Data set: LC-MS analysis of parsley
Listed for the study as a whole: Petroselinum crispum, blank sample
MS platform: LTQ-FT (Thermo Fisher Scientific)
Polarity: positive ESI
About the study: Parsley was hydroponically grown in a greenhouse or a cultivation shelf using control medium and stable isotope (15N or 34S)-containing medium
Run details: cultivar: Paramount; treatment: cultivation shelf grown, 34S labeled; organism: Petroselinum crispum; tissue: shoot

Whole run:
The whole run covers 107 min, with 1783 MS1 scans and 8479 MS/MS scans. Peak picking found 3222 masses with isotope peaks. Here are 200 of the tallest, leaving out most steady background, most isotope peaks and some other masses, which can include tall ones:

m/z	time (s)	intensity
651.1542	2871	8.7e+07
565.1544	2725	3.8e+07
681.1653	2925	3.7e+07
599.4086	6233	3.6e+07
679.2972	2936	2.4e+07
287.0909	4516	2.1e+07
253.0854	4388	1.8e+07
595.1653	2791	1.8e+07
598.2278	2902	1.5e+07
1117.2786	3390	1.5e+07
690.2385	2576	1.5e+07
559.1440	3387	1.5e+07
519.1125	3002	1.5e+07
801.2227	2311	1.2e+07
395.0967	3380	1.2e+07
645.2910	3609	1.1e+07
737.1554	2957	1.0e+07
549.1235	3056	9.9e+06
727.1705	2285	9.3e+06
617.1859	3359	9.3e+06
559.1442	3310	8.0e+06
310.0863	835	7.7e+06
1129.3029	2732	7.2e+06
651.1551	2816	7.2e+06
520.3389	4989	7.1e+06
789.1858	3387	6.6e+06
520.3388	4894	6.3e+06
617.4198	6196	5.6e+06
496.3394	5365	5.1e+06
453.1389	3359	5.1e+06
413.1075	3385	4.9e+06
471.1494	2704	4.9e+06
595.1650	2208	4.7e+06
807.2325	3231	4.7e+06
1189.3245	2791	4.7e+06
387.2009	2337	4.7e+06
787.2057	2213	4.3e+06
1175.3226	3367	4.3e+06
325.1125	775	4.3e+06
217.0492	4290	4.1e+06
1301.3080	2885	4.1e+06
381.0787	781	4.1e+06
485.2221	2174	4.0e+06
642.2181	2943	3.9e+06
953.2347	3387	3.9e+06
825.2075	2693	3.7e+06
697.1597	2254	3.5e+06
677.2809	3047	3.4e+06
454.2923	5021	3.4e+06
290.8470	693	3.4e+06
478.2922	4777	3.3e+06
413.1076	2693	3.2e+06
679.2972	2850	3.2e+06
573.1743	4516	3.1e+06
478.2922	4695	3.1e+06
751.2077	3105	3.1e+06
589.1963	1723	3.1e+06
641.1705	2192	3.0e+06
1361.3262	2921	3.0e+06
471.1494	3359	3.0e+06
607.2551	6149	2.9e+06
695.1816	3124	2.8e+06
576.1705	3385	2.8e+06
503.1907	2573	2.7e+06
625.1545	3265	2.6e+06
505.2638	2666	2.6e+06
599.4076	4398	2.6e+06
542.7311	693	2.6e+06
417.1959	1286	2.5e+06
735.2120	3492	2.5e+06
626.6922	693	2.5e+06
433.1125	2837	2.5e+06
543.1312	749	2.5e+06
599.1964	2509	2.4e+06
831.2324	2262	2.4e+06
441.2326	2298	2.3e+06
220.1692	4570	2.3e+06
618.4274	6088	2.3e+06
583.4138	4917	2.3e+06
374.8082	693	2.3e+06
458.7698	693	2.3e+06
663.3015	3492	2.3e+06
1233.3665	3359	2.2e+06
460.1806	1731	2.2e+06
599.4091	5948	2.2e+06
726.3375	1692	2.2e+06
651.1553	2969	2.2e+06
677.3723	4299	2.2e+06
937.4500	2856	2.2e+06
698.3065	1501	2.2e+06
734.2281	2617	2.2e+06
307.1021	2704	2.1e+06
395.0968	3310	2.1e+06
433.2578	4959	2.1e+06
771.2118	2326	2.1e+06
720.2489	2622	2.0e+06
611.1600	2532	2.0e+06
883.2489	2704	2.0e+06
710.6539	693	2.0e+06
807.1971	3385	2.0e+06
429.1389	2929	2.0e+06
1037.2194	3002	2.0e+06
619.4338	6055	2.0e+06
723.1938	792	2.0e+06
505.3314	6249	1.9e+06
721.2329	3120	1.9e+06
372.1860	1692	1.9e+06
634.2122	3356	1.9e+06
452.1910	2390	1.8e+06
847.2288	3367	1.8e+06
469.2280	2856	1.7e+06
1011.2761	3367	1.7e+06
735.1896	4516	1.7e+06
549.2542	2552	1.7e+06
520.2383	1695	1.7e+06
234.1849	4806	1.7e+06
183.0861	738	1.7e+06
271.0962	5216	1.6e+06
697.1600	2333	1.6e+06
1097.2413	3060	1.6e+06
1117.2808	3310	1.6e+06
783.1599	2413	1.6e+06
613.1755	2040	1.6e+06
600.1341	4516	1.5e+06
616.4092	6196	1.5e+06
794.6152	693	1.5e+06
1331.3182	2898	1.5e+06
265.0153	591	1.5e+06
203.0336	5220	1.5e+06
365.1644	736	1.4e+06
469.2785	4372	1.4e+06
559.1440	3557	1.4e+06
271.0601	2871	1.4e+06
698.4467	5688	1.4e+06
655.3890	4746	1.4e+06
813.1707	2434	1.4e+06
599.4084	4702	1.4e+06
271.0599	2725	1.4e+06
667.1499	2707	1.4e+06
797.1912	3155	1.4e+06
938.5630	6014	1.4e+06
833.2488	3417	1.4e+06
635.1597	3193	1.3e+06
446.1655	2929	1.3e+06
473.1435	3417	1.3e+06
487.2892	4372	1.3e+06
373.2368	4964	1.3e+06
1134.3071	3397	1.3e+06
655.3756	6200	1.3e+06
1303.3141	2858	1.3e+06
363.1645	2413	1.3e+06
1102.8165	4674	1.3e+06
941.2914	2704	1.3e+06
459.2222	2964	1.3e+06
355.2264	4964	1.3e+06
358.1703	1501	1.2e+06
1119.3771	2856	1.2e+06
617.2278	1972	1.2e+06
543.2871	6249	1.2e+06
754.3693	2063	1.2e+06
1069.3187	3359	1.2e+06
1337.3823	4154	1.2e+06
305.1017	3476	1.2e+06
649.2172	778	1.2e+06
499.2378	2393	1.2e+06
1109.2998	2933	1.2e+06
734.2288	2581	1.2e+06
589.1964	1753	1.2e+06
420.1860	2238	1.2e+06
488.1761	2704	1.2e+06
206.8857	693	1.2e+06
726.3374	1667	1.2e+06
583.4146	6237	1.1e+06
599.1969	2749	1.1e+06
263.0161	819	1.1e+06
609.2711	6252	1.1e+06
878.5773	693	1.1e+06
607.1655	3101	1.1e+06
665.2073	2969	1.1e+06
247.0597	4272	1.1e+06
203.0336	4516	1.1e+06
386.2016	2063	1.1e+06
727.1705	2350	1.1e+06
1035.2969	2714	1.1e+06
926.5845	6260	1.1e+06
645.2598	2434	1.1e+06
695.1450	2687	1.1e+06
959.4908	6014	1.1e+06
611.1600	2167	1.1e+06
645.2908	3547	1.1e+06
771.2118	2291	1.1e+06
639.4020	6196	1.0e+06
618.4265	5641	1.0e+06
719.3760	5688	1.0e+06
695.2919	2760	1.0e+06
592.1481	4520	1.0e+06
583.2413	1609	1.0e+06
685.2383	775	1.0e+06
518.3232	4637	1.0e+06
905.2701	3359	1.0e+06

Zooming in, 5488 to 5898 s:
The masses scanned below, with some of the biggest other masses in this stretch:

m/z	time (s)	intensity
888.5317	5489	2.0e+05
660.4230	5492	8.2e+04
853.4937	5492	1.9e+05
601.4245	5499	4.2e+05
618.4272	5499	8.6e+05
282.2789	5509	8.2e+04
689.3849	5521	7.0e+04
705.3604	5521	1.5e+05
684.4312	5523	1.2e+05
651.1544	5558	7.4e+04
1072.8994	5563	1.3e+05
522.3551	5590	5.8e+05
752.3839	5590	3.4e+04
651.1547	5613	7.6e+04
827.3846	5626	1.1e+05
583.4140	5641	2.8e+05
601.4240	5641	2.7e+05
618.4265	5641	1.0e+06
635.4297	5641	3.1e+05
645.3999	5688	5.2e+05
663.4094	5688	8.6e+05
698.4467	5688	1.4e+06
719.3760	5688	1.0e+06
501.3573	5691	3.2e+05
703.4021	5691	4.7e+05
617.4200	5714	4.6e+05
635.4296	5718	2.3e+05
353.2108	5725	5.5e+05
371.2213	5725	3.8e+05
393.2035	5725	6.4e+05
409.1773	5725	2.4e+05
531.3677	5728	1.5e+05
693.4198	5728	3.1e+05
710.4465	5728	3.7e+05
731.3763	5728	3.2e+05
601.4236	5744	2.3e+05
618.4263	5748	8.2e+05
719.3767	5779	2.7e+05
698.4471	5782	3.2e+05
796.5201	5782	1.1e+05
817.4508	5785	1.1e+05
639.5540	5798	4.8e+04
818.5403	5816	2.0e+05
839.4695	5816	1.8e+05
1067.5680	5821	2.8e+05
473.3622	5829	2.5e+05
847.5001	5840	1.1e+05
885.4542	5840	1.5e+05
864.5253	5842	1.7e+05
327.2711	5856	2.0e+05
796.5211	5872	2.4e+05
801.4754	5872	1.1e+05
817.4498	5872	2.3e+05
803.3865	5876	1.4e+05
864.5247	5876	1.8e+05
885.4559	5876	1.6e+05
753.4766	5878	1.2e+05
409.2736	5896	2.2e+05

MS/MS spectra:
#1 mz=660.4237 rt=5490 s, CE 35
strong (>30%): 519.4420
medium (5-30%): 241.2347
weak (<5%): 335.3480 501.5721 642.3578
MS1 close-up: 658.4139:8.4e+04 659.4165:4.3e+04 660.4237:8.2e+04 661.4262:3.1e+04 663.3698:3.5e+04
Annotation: Tentative formulas, best first: C34H63NO9P+ 0.34. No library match.

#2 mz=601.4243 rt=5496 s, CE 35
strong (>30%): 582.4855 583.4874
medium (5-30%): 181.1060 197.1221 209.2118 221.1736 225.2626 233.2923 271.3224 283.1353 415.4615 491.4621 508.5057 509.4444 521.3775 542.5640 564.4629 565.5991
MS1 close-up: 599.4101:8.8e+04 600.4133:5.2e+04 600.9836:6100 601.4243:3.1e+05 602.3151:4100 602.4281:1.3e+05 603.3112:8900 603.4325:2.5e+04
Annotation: Best ion formula, uncertain: C40H57O4+. Some main peaks are unassigned, so the spectrum may be mixed.

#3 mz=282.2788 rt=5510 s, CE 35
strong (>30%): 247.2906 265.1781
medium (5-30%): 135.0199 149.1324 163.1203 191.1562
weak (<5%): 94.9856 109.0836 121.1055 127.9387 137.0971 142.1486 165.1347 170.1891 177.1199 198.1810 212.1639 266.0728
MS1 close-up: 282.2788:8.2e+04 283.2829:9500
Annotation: Best ion formula, uncertain: C18H36NO+. Some main peaks are unassigned, so the spectrum may be mixed.

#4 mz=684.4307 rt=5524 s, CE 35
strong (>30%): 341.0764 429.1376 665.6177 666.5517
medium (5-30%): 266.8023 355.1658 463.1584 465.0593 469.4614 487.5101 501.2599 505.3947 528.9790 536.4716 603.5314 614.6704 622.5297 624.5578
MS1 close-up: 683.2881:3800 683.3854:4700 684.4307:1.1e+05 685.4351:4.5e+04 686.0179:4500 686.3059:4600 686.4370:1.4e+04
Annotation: Best ion formula, uncertain: C36H62NO11+. Another ion of the same compound would help confirm this.

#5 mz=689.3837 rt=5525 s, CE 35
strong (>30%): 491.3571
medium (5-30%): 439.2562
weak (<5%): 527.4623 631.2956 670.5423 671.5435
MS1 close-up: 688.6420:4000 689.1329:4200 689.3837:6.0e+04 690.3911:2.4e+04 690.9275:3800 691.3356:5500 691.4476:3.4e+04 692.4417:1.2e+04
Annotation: Elutes with scan 4, and the two masses fit one molecule, C36H58O11, as [M+NH4]+ there and [M+Na]+ here. So this ion is probably C36H58NaO11+.
Peak formulas, by exact mass: 491.3571 = C26H51O8+ (C10H7NaO3 lost)

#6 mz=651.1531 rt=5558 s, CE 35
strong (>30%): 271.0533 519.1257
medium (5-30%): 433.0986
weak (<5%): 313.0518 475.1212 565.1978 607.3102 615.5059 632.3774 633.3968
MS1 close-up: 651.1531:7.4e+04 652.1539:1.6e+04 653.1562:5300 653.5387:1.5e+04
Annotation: Tentative formulas, best first: C27H32NaO17+ 0.64. The first would be C27H32O17 as [M+Na]+. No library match.

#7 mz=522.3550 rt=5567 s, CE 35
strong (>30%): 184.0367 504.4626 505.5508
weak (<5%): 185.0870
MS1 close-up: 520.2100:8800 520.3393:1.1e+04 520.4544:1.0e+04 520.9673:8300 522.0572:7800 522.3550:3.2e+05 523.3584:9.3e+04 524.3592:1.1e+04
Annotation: Best ion formula, uncertain: C26H53NO7P+. Some main peaks are unassigned, so the spectrum may be mixed.

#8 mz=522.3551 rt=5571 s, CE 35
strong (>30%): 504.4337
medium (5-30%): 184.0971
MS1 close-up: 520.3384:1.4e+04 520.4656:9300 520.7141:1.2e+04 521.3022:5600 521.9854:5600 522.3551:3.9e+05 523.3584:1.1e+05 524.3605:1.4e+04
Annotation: Best ion formula, uncertain: C26H53NO7P+. A better scan would help confirm this. Some main peaks are unassigned, so the spectrum may be mixed.

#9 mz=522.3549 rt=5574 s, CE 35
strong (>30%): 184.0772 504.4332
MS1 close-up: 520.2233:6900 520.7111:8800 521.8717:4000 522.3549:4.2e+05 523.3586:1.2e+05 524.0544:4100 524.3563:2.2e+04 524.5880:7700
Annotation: Best ion formula, uncertain: C26H53NO7P+. Some main peaks are unassigned, so the spectrum may be mixed.

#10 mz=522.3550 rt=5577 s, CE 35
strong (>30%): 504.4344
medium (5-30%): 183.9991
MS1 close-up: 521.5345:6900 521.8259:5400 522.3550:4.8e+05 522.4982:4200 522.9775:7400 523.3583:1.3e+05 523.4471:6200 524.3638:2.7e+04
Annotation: Best ion formula, uncertain: C26H53NO7P+. A better scan would help confirm this. Some main peaks are unassigned, so the spectrum may be mixed.

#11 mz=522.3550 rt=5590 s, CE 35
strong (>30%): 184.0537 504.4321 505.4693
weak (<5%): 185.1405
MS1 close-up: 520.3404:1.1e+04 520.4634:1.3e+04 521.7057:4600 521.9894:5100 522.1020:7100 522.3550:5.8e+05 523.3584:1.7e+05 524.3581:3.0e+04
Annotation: Best ion formula, uncertain: C26H53NO7P+. A better scan would help confirm this. Some main peaks are unassigned, so the spectrum may be mixed.

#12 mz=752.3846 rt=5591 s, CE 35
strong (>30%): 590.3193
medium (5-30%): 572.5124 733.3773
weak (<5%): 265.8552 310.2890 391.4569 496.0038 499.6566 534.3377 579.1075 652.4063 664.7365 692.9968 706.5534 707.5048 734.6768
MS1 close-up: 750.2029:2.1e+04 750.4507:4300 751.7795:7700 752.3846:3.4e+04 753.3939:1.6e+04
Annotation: Tentative formulas, best first: C38H58NO14+ 0.11. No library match.

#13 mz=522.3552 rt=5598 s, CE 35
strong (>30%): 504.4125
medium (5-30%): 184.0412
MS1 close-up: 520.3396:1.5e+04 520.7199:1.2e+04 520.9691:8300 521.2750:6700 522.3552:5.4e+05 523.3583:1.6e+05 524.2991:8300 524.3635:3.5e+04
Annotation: Best ion formula, uncertain: C26H53NO7P+. A better scan would help confirm this. Some main peaks are unassigned, so the spectrum may be mixed.

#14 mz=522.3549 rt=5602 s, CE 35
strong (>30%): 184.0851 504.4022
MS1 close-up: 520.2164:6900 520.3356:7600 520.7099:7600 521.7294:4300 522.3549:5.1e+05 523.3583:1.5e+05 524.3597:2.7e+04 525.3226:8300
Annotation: Best ion formula, uncertain: C26H53NO7P+. A better scan would help confirm this. Some main peaks are unassigned, so the spectrum may be mixed.

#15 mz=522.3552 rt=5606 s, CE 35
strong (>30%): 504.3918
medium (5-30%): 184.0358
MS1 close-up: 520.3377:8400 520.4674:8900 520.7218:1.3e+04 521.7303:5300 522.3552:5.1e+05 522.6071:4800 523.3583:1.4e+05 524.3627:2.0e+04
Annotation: Best ion formula, uncertain: C26H53NO7P+. A better scan would help confirm this. Some main peaks are unassigned, so the spectrum may be mixed.

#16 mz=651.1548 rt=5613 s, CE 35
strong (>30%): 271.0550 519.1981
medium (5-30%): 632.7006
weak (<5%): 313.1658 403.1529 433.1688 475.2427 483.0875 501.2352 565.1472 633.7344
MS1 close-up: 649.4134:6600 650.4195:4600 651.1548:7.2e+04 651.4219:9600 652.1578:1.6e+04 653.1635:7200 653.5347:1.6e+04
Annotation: Composition C29H31O17+; not identified further. A better scan would help confirm this. Estimated probability 0.98.

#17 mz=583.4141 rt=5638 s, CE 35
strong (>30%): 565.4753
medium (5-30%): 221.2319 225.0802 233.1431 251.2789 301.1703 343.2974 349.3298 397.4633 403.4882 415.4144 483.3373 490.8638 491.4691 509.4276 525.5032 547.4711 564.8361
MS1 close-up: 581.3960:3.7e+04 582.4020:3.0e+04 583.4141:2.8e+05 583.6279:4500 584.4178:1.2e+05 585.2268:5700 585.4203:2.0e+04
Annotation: Best ion formula, uncertain: C40H55O3+. Another ion of the same compound would help confirm this. Some main peaks are unassigned, so the spectrum may be mixed.

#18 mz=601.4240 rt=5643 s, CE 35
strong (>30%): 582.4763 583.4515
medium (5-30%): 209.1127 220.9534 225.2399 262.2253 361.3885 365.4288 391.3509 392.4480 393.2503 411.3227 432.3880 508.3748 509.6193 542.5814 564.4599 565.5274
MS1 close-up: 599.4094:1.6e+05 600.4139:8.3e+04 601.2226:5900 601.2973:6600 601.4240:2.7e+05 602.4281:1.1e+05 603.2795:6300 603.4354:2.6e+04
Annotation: Best ion formula, uncertain: C40H57O4+. A better scan would help confirm this. Some main peaks are unassigned, so the spectrum may be mixed.

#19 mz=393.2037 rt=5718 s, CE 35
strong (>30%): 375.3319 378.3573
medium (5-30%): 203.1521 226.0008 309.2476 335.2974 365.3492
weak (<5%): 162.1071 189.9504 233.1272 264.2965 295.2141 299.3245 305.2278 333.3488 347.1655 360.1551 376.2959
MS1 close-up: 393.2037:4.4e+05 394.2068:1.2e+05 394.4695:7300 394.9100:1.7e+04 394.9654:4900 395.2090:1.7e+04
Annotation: Best ion formula, uncertain: C23H30NaO4+. Another ion of the same compound would help confirm this. Some main peaks are unassigned, so the spectrum may be mixed.

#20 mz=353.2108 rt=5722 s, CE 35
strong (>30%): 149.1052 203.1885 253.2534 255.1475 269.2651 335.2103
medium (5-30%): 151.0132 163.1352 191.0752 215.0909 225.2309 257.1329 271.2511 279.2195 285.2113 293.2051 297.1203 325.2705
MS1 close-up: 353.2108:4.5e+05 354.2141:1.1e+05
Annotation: Best ion formula, uncertain: C23H29O3+. Another ion of the same compound would help confirm this. Some main peaks are unassigned, so the spectrum may be mixed.

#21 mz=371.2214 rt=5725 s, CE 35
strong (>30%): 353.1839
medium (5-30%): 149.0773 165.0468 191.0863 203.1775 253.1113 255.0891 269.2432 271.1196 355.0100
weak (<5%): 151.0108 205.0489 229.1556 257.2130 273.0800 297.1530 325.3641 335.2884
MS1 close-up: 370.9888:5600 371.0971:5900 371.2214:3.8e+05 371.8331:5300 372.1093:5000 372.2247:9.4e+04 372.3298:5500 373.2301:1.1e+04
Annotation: Elutes with scan 19, and together they fit one molecule, C23H30O4, as [M+Na]+ there and [M+H]+ here. So this ion is probably C23H31O4+.

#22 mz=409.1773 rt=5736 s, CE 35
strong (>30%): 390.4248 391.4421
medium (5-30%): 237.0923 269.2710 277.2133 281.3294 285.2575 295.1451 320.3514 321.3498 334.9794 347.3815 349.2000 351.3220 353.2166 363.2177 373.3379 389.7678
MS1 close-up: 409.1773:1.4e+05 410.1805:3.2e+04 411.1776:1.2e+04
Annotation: This mass peaks at the same time as that of scan 19, and together they fit one molecule, C23H30O4, as [M+Na]+ there and [M+K]+ here. The ion is then C23H30KO4+.

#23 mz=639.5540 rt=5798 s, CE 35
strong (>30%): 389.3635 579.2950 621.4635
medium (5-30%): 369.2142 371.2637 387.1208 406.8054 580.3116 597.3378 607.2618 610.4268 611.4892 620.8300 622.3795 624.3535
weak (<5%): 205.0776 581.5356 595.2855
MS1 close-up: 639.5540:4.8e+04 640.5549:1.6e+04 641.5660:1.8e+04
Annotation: Best ion formula, uncertain: C39H75O6+. A better scan would help confirm this. Some main peaks are unassigned, so the spectrum may be mixed.

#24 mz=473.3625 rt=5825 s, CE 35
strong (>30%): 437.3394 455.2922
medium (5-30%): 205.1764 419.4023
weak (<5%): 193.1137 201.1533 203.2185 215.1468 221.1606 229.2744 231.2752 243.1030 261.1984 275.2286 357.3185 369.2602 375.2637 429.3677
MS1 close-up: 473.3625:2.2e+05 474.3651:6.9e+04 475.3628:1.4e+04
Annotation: Best ion formula, uncertain: C30H49O4+. Some main peaks are unassigned, so the spectrum may be mixed.

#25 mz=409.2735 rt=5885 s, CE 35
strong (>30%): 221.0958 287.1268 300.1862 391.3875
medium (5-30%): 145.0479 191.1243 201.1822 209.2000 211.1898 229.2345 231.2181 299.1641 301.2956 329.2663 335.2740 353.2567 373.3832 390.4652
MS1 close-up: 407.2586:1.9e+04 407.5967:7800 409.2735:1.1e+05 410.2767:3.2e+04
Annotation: Best ion formula, uncertain: C27H37O3+. Some main peaks are unassigned, so the spectrum may be mixed.

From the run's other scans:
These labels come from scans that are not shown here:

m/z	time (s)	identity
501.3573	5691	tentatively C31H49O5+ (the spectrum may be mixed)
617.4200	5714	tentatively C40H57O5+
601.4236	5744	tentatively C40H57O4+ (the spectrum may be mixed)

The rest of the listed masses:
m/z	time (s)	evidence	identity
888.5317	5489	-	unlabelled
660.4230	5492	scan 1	unlabelled
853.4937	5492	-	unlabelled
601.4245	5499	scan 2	tentatively C40H57O4+ (the spectrum may be mixed)
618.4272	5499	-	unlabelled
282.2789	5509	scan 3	tentatively C18H36NO+ (the spectrum may be mixed)
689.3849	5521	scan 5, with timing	probably [M+Na]+ of the molecule that gives 684.4312 (tentatively C36H58O11)
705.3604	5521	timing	probably [M+K]+ of the molecule that gives 684.4312 (tentatively C36H58O11)
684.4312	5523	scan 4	tentatively C36H62NO11+, which with 689.3849 and 705.3604 fits [M+NH4]+ of C36H58O11
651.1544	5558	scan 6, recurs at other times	unlabelled (perhaps background, or a peak's tail)
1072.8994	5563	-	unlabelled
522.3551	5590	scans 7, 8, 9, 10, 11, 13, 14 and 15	tentatively C26H53NO7P+ (the spectrum may be mixed)
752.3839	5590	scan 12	unlabelled
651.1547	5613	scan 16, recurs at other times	probably C29H31O17+ (perhaps background, or a peak's tail)
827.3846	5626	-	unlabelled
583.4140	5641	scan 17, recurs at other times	tentatively C40H55O3+ (the spectrum may be mixed) (perhaps background, or a peak's tail)
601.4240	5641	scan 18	tentatively C40H57O4+ (the spectrum may be mixed)
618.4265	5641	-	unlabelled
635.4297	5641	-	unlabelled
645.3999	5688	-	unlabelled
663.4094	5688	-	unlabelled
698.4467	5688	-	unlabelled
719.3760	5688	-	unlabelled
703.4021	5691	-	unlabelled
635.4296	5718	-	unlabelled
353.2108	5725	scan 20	tentatively C23H29O3+ (the spectrum may be mixed)
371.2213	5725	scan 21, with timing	probably [M+H]+ of the molecule that gives 393.2035 (tentatively C23H30O4)
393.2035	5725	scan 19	tentatively C23H30NaO4+ (the spectrum may be mixed), which with 371.2213 and 409.1773 fits [M+Na]+ of C23H30O4
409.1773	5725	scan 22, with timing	probably [M+K]+ of the molecule that gives 393.2035 (tentatively C23H30O4)
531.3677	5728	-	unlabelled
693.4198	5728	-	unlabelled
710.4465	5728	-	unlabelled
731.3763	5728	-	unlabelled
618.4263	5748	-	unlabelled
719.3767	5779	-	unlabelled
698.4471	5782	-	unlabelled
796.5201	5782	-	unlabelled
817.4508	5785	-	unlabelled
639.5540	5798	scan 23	tentatively C39H75O6+ (the spectrum may be mixed)
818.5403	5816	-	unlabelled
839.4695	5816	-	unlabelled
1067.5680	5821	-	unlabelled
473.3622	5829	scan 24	tentatively C30H49O4+ (the spectrum may be mixed)
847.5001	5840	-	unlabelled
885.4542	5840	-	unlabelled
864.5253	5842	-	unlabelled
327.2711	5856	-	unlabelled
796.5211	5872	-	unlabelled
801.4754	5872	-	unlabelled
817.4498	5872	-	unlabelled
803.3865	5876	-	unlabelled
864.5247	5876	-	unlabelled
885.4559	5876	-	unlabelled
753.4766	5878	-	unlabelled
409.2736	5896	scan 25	tentatively C27H37O3+ (the spectrum may be mixed)

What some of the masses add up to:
- At 5523 s, 3 masses probably come from one molecule, C36H58O11: 684.4312 [M+NH4]+, 689.3849 [M+Na]+ and 705.3604 [M+K]+.
- At 5725 s, 3 masses probably come from one molecule, C23H30O4: 393.2035 [M+Na]+, 371.2213 [M+H]+ and 409.1773 [M+K]+.